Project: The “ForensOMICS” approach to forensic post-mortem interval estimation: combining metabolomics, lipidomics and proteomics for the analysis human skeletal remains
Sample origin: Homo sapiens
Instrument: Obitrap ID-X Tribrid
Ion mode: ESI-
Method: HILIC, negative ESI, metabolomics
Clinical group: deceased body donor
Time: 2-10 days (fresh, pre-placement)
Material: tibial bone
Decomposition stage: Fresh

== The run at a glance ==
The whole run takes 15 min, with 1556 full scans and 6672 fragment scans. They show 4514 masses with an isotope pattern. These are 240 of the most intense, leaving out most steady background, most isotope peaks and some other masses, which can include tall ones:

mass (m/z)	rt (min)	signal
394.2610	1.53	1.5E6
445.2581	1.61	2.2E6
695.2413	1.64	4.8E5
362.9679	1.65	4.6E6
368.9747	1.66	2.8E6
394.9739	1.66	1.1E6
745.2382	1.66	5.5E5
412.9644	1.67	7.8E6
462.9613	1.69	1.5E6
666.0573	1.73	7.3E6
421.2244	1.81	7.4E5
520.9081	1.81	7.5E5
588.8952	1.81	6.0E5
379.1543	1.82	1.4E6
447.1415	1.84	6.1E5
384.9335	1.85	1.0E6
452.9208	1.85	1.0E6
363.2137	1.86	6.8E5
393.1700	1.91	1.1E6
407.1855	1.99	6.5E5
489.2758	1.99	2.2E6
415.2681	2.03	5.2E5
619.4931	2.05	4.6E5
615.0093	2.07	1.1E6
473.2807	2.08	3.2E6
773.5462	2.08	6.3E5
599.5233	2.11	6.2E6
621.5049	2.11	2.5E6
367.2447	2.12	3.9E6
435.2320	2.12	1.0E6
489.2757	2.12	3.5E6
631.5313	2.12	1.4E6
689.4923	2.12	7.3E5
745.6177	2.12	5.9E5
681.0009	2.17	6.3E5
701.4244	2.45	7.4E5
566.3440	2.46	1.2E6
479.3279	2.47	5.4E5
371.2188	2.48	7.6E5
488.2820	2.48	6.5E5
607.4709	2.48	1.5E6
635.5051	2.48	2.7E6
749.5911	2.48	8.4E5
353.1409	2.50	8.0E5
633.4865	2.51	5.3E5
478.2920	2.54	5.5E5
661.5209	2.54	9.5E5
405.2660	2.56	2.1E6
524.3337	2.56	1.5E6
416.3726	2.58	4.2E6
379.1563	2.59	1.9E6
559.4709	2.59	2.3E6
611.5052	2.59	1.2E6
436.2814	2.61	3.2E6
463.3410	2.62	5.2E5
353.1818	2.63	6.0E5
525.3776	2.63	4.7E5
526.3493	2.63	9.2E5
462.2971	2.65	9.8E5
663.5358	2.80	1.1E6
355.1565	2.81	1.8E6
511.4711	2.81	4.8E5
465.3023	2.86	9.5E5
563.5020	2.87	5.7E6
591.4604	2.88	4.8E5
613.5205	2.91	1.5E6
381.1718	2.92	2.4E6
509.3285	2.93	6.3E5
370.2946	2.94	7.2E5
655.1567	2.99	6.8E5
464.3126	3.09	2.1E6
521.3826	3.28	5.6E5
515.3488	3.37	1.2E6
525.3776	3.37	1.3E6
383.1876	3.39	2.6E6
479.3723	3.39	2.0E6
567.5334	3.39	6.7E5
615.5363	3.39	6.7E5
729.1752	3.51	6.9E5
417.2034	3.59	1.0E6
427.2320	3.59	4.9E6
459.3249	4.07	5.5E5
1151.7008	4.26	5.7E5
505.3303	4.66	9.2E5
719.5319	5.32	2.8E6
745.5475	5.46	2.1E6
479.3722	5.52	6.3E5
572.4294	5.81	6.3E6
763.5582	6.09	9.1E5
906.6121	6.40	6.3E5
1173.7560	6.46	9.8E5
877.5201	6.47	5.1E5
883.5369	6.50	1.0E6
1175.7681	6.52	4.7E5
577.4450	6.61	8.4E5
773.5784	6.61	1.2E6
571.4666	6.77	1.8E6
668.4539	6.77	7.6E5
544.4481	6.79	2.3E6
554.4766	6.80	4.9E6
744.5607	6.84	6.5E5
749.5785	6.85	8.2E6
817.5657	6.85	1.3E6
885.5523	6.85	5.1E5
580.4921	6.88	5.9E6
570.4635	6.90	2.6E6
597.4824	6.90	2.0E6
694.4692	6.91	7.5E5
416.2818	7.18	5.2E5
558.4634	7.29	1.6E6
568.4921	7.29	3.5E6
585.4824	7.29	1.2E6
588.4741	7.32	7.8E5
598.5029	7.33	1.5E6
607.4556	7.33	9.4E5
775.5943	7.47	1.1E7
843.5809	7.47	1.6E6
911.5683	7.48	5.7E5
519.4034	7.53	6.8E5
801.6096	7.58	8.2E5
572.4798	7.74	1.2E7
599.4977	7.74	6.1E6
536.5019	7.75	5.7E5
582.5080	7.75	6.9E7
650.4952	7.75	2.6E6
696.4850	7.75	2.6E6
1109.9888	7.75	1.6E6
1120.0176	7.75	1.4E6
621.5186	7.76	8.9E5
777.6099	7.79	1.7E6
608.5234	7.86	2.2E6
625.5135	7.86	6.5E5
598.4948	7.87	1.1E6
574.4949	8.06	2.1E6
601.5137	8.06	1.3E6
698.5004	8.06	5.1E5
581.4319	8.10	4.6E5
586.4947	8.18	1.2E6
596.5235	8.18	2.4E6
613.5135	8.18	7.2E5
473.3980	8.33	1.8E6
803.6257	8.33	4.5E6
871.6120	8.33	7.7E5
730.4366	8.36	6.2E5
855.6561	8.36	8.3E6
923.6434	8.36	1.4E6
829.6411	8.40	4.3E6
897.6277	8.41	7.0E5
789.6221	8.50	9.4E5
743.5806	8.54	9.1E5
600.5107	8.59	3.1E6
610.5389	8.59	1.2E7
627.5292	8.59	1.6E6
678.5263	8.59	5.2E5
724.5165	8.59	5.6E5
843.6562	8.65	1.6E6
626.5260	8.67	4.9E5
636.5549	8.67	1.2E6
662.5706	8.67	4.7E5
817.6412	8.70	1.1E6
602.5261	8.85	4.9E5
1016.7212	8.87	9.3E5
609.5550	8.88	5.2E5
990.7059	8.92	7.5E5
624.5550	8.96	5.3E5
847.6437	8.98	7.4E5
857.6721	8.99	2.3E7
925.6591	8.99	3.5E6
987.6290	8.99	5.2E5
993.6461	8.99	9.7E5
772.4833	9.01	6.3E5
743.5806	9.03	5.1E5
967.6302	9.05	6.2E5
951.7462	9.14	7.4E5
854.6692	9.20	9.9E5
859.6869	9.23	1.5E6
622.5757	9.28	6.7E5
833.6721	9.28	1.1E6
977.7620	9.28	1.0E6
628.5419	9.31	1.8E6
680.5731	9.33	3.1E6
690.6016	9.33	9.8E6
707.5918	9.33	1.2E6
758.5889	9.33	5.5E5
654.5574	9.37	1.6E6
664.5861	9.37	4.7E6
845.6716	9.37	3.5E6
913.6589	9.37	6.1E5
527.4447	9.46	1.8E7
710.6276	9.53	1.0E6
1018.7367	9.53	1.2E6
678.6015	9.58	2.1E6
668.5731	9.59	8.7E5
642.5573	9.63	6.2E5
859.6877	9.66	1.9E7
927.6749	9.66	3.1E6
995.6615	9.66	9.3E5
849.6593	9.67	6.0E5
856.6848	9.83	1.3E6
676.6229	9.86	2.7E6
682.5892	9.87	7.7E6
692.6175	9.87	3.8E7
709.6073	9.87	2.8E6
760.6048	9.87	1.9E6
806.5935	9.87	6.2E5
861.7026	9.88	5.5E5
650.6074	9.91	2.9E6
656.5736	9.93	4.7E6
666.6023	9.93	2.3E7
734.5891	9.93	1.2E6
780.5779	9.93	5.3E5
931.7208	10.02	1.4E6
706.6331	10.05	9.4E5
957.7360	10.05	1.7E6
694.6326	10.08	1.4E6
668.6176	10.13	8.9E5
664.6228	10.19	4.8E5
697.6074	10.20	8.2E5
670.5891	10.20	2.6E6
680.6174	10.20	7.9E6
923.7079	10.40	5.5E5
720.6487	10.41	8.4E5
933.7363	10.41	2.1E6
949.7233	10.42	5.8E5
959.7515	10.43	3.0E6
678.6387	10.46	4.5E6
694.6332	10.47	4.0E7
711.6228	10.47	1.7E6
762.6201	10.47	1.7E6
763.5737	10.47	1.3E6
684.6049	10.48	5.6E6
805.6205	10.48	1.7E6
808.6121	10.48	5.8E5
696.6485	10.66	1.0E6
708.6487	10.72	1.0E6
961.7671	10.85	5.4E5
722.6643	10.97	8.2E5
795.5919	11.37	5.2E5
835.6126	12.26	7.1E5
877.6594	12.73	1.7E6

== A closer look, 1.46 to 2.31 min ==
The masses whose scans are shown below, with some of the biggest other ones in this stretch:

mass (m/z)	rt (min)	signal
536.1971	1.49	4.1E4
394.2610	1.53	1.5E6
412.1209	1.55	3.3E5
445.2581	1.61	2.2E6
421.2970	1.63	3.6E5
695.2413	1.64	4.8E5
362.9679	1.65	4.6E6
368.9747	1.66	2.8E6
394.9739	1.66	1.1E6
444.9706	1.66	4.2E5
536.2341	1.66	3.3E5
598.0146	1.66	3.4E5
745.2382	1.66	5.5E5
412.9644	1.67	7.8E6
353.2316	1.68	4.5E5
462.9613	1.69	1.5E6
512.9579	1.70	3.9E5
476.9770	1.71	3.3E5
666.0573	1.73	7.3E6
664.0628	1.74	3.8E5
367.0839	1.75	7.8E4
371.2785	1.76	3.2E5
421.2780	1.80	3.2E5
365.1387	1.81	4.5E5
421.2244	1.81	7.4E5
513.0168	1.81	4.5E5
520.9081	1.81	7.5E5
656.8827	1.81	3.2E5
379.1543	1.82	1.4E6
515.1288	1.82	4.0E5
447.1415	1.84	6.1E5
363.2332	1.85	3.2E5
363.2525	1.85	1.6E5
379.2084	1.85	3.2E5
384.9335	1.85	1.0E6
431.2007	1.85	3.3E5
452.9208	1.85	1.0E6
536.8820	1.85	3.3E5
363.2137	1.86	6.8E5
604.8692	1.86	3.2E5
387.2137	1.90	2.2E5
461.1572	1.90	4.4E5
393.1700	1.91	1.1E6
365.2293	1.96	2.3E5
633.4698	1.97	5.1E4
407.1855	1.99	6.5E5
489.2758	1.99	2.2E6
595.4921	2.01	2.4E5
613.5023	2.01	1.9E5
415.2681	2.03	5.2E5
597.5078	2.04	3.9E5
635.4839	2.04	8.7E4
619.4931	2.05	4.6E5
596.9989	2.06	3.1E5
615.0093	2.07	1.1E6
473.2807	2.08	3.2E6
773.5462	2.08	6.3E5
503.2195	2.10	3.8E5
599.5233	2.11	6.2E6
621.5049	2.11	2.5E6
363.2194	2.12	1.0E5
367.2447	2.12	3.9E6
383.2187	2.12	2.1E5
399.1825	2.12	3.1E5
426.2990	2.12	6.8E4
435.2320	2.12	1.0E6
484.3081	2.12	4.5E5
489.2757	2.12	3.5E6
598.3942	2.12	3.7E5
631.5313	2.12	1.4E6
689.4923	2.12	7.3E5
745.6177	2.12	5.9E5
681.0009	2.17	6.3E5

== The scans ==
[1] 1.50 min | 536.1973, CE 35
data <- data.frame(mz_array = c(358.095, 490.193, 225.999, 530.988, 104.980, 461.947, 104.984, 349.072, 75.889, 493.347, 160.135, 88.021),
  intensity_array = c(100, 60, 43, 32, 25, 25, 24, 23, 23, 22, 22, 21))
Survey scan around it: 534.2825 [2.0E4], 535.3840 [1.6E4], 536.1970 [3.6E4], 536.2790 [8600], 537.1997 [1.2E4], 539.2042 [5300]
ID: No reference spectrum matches. Formula candidates: C26H34NO9S-, score 0.09. Precursor loses CH2O2 to 490.193.

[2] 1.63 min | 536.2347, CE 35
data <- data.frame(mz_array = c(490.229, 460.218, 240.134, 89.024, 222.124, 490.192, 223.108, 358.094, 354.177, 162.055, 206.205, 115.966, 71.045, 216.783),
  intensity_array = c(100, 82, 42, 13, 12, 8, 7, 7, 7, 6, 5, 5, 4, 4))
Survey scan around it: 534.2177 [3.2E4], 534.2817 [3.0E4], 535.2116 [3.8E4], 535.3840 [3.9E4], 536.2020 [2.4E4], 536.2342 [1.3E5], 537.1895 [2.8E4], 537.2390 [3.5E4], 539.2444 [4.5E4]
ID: Composition C24H34N5O9-; not identified further. (p = 1.00). Likely class: Polypeptides.
Annotated peaks:
  89.024: C3H5O3-
  162.055: C9H8NO2-
  222.124: C11H16N3O2-
  223.108: C11H15N2O3-
  240.134: C11H18N3O3-
  358.094: C18H16NO7-
  460.218: C22H30N5O6-
  490.192: C22H28N5O8-
  490.229: C23H32N5O7-

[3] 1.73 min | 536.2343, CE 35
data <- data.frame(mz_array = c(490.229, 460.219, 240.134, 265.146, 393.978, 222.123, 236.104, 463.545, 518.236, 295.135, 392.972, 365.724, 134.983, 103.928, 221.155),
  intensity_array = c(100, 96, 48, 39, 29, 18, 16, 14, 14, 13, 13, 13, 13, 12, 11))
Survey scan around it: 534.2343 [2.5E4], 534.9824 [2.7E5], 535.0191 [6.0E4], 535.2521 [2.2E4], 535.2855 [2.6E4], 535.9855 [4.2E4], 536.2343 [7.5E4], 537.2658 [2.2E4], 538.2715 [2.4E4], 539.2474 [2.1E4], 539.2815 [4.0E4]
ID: Composition C24H34N5O9-; not identified further. (p = 0.96).
Annotated peaks:
  221.155: C14H21O2-
  222.123: C11H16N3O2-
  236.104: C11H14N3O3-
  240.134: C11H18N3O3-
  295.135: C19H19O3-
  460.219: C22H30N5O6-
  490.229: C23H32N5O7-

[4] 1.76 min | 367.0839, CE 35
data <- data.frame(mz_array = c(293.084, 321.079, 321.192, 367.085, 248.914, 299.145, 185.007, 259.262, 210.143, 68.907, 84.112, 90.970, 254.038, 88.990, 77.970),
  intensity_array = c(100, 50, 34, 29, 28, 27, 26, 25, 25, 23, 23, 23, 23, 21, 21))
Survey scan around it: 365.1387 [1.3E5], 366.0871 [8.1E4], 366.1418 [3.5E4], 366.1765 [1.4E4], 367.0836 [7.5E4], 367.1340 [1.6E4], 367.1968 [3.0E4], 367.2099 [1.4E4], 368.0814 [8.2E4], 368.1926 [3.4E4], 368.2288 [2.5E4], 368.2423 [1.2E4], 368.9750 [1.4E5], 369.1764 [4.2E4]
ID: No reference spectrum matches. Formula: undetermined. Precursor loses CH2O2 to 321.079, C2H2O3 to 293.084.

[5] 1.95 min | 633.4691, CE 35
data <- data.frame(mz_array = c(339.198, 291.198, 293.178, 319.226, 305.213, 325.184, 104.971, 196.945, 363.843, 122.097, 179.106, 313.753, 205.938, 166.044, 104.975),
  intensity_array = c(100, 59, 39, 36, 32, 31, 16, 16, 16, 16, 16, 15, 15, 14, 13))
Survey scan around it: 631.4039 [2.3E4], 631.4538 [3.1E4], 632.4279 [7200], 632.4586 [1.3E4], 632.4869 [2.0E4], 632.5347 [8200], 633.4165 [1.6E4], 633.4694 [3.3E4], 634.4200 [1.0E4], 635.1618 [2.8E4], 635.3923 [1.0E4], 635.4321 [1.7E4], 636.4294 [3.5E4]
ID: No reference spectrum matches. Formula candidates: C34H69N2O4S2-, score 0.76. Under C34H69N2O4S2-: fragments: 293.178 C14H29O4S-, 179.106 C11H15O2-, 122.097 C8H12N-.

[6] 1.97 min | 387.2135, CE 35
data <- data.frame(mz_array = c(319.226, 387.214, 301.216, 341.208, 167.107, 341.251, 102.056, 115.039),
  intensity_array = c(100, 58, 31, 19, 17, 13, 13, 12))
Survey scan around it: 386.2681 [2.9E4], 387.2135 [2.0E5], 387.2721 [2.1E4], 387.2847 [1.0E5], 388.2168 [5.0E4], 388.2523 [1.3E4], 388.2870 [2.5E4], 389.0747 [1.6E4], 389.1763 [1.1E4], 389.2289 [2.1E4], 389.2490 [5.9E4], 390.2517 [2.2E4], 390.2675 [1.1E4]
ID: Best ion formula, uncertain: C23H31O5-. This scan alone may not settle the call. (p = 0.74).
Annotated peaks:
  115.039: C5H7O3-
  167.107: C10H15O2-
  301.216: C20H29O2-
  341.208: C22H29O3-
  387.214: precursor

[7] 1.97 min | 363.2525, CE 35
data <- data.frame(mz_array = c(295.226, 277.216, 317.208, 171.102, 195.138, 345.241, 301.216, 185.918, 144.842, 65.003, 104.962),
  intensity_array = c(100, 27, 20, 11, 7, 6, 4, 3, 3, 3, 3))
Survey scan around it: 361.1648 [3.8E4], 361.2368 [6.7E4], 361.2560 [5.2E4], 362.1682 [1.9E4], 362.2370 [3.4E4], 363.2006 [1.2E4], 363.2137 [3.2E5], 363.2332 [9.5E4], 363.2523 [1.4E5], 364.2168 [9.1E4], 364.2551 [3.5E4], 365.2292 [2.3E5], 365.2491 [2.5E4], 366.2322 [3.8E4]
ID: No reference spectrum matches. Formula candidates: C22H35O4-, score 0.93. If right, neutral C22H36O4, [M-H]-. Under C22H35O4-: assigned ions: 345.241 C22H33O3-, 317.208 C20H29O3-, 295.226 C18H31O3-, 277.216 C18H29O2-, 195.138 C12H19O2-, 171.102 C9H15O3-. The spectrum may be mixed.

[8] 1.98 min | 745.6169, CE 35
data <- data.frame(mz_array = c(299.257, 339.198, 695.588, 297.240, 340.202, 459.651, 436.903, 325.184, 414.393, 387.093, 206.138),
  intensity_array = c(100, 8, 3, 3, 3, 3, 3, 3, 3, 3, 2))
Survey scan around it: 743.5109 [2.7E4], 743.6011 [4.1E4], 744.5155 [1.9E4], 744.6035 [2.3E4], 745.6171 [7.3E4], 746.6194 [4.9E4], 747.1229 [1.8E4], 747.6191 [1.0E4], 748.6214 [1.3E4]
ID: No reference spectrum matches. Formula candidates: C42H86N2O6P-, score 0.19.

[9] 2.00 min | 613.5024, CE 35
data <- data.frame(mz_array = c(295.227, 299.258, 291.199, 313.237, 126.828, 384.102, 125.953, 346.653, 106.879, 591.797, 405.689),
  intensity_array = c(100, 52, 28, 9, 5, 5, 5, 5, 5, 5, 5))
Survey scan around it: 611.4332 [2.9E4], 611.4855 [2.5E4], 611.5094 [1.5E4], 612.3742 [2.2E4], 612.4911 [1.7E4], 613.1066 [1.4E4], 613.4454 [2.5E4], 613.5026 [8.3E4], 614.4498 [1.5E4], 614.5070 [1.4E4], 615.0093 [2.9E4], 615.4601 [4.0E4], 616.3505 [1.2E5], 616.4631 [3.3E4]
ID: Best ion formula, uncertain: C36H69O7-. Another ion of the same compound would help confirm this. (p = 0.66).
Annotated peaks:
  295.227: C18H31O3-
  299.258: C18H35O3-
  313.237: C18H33O4-

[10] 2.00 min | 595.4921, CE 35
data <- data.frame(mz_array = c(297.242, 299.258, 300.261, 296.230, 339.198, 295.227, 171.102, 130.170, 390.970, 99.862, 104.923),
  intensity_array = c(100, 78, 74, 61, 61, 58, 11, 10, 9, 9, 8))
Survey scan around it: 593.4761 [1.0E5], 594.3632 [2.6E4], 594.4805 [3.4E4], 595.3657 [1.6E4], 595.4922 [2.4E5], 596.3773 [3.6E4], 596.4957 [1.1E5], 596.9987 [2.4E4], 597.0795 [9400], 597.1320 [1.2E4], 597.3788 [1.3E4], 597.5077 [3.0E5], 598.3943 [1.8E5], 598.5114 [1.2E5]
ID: Best ion formula, uncertain: C36H67O6-. (p = 0.69).
Annotated peaks:
  171.102: C9H15O3-
  295.227: C18H31O3-
  297.242: C18H33O3-
  299.258: C18H35O3-

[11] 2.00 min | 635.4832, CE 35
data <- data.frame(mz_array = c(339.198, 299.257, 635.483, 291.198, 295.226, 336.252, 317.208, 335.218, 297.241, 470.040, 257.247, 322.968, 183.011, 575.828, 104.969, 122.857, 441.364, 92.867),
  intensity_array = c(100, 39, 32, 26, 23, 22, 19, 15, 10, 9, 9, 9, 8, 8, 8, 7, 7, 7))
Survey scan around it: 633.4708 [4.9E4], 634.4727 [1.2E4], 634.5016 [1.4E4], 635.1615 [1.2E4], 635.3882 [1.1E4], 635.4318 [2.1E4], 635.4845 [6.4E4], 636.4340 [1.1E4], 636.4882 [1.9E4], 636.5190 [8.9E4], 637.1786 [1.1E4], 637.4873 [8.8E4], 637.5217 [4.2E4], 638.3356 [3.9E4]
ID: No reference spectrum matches. Formula candidates: C33H67N2O9-, score 0.26.

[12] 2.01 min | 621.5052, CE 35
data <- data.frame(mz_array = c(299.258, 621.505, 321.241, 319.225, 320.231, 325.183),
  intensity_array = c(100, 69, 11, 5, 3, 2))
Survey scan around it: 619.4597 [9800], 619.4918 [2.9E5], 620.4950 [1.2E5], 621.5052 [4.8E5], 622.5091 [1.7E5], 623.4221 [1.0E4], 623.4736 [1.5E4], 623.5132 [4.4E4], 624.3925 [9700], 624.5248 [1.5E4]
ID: Composition C36H70NaO6-; not identified further. Another ion of the same compound would help confirm this. (p = 0.97).
Annotated peaks:
  299.258: C18H35O3-
  621.505: precursor

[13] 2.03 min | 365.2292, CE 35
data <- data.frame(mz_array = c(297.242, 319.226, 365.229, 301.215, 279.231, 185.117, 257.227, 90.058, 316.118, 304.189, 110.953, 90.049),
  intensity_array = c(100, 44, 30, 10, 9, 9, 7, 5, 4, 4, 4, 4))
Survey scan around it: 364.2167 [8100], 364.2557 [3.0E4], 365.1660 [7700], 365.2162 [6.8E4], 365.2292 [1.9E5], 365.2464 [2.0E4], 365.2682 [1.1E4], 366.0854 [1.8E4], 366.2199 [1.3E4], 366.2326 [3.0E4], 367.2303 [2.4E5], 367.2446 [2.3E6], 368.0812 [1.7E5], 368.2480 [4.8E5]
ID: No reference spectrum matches. Formula candidates: C21H33O5-, score 0.37. Precursor loses CH2O2 + H2O to 301.215.

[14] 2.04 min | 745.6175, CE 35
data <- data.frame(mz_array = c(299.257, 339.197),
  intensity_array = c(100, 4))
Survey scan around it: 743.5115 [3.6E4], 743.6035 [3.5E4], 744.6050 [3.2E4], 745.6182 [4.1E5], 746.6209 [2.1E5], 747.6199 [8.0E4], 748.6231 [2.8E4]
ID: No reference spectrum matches. Formula candidates: C43H85O9-, score 0.51; C50H81O4-, score 0.15; C42H86N2O6P-, score 0.13.

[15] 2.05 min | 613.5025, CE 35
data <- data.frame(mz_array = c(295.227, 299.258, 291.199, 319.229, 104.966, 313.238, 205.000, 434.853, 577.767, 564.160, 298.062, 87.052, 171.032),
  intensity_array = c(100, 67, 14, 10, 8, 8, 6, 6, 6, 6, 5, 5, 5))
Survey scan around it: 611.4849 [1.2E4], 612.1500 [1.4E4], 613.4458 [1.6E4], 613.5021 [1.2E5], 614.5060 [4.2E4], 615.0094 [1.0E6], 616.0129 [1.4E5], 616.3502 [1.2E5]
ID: Best ion formula, uncertain: C36H69O7-. Another ion of the same compound would help confirm this. (p = 0.73).
Annotated peaks:
  295.227: C18H31O3-
  299.258: C18H35O3-
  313.238: C18H33O4-
  319.229: C20H31O3-

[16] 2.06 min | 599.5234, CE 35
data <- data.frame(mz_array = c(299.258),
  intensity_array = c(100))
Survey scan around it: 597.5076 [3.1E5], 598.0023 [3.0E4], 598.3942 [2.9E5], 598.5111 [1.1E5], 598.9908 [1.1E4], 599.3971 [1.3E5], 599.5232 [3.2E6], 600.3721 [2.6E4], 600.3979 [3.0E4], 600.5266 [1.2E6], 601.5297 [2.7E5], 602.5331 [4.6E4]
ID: Composition C36H71O6-; not identified further. (p = 0.99).
Annotated peaks:
  299.258: C18H35O3-

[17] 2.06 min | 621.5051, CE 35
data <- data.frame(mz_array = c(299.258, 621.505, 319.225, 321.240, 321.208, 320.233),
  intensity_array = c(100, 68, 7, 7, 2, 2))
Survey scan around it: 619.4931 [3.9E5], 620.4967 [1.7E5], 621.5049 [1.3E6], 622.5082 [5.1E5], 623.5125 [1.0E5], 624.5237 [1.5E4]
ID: Composition C36H70NaO6-; not identified further. Another ion of the same compound would help confirm this. (p = 0.97).
Annotated peaks:
  299.258: C18H35O3-
  621.505: precursor

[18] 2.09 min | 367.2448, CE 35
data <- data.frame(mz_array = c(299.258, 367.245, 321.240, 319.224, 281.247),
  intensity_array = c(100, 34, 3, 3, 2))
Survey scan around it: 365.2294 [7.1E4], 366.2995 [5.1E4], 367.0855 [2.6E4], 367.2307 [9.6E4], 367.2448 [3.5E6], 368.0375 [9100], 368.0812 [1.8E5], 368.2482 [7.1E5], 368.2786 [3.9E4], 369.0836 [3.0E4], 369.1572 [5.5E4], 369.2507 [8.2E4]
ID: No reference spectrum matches. Formula candidates: C21H35O5-, score 0.72. If right, neutral C21H36O5, [M-H]-.

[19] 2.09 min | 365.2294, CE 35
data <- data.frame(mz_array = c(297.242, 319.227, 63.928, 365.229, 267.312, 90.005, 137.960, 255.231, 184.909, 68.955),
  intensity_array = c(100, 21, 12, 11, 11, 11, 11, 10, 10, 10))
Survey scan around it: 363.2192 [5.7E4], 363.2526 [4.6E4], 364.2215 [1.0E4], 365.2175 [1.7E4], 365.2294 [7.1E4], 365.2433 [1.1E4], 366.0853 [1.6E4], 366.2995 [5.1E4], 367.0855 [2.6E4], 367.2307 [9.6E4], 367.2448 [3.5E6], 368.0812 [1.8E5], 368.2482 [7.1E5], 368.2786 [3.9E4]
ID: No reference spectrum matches. Formula candidates: C21H33O5-, score 0.26.

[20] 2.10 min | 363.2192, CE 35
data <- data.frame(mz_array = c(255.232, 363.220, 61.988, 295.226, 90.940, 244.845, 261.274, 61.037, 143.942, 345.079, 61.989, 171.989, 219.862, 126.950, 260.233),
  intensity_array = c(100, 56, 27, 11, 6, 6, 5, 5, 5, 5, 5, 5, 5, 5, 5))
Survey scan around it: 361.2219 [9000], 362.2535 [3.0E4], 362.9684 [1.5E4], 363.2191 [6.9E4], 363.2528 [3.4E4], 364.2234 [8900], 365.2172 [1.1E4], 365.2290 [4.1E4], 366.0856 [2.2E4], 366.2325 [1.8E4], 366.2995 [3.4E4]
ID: Best ion formula, uncertain: C18H35O5S-. This scan alone may not settle the call. (p = 0.70).
Annotated peaks:
  255.232: C16H31O2-
  295.226: C18H31O3-
  363.220: precursor

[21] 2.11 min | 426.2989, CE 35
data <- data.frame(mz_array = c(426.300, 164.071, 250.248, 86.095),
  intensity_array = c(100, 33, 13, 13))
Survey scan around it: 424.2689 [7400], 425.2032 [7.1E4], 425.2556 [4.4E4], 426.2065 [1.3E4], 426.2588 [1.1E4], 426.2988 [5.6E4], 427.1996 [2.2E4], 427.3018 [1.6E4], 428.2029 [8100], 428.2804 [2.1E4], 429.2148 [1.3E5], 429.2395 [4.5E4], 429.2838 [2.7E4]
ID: Best ion formula, uncertain: C27H40NO3-. This scan alone may not settle the call. (p = 0.70).
Annotated peaks:
  164.071: C9H10NO2-
  426.300: precursor

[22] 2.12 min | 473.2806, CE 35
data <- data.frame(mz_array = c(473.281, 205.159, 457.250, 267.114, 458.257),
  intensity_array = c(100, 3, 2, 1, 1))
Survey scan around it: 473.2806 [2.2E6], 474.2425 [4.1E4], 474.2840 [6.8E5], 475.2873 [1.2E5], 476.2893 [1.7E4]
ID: Composition C28H42O4P-; not identified further. (p = 0.99).
Annotated peaks:
  205.159: C14H21O-
  267.114: C14H20O3P-
  457.250: C27H38O4P-
  473.281: precursor

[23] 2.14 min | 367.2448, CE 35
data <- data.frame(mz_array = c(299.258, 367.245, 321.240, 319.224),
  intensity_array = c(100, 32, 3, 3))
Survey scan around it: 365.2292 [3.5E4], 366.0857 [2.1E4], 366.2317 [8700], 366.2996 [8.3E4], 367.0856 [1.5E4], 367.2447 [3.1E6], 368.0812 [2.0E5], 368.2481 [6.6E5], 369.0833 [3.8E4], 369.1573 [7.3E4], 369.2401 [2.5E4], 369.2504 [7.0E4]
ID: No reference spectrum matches. Formula candidates: C21H35O5-, score 0.74. If right, neutral C21H36O5, [M-H]-.

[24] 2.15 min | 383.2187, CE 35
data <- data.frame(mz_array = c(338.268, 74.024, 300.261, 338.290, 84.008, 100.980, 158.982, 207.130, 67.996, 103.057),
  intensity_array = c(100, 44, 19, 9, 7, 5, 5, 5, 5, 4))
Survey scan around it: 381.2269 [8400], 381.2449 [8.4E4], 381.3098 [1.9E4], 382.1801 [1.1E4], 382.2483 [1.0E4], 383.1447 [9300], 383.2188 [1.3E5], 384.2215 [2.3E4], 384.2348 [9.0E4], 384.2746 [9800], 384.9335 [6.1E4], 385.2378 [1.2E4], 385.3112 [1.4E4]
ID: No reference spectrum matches. Formula: undetermined.

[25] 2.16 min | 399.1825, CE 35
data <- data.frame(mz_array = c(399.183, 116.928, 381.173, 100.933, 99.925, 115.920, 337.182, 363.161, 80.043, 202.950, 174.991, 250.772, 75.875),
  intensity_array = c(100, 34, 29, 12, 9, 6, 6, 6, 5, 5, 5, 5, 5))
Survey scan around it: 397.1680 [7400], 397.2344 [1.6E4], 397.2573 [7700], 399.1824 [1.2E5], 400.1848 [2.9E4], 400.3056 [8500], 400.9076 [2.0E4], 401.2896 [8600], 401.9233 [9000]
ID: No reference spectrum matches. Formula: undetermined. Precursor loses H2O to 381.173, 2 H2O to 363.161.

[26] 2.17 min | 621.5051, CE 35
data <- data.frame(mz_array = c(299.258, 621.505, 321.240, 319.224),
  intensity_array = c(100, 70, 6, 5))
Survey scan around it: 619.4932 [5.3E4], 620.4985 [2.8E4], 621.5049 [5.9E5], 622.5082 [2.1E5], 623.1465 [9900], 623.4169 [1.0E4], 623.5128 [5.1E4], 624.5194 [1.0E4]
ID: Composition C36H70NaO6-; not identified further. Another ion of the same compound would help confirm this. (p = 0.97).
Annotated peaks:
  299.258: C18H35O3-
  621.505: precursor

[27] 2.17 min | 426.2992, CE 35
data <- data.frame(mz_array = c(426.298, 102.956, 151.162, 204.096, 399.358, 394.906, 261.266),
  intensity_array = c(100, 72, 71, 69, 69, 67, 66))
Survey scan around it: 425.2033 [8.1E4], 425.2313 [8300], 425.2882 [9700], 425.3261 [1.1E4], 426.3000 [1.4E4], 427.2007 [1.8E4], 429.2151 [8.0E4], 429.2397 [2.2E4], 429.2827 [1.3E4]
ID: Composition C27H40NO3-; not identified further. This scan alone may not settle the call. Much of the strong signal is not assigned to this ion.

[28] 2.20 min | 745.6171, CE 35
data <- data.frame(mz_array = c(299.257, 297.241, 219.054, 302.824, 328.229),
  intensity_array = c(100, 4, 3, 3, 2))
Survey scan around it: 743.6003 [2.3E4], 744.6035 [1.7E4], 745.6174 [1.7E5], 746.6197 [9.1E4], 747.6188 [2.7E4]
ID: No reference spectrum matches. Formula candidates: C42H86N2O6P-, score 0.16.

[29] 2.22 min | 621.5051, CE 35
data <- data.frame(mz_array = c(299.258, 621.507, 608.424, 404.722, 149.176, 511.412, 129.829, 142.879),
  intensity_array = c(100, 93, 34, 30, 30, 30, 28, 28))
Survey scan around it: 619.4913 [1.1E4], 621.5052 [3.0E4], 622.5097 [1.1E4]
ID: Composition C36H70NaO6-; not identified further. Another ion of the same compound would help confirm this.

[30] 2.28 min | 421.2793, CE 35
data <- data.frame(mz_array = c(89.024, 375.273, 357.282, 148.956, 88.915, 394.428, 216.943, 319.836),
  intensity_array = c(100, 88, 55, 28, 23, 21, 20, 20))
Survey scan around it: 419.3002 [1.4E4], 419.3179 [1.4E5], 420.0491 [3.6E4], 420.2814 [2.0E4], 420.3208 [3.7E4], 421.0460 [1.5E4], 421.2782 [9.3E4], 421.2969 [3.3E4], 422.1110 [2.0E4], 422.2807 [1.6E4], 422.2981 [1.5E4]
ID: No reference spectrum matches. Formula candidates: C25H41O3S-, score 0.11. Precursor loses CH2O2 to 375.273.

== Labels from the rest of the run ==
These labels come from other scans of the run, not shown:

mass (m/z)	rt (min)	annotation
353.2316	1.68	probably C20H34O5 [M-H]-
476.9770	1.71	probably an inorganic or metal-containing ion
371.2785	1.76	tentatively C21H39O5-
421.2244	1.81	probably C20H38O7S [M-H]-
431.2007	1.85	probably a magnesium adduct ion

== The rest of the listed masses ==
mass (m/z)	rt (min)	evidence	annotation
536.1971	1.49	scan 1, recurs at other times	no label (perhaps background, or a peak's tail)
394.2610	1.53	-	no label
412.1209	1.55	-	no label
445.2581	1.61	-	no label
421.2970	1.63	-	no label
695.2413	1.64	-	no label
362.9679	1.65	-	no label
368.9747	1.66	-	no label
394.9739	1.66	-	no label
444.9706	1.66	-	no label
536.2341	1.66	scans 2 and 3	C24H34N5O9-
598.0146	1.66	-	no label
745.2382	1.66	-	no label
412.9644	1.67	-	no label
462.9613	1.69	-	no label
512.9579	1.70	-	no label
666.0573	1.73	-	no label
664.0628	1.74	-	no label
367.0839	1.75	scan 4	no label
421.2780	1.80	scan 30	no label
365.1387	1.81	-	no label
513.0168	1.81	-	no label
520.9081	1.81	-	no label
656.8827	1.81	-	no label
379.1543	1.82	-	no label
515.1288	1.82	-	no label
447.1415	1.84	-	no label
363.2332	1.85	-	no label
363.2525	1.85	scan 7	no label
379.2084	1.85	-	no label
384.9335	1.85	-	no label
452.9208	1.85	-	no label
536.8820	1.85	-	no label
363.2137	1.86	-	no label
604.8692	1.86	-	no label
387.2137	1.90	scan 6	tentatively C23H31O5-
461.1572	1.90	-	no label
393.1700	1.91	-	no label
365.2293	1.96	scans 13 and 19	no label
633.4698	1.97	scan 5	no label
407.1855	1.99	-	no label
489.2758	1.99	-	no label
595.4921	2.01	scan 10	tentatively C36H67O6-
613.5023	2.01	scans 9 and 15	tentatively C36H69O7-
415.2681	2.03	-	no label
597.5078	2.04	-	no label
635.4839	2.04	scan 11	no label
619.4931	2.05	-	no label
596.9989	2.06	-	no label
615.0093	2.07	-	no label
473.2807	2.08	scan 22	C28H42O4P-
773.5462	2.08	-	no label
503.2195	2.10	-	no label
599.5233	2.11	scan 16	C36H71O6-
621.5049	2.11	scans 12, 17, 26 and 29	probably C36H70NaO6-
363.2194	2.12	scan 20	tentatively C18H35O5S-
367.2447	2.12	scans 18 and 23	no label
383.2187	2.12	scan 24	no label
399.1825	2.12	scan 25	no label
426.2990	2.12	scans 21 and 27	tentatively C27H40NO3-
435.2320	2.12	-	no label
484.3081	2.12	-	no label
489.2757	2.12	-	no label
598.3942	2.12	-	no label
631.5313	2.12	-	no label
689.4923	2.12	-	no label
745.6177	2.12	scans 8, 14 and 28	no label
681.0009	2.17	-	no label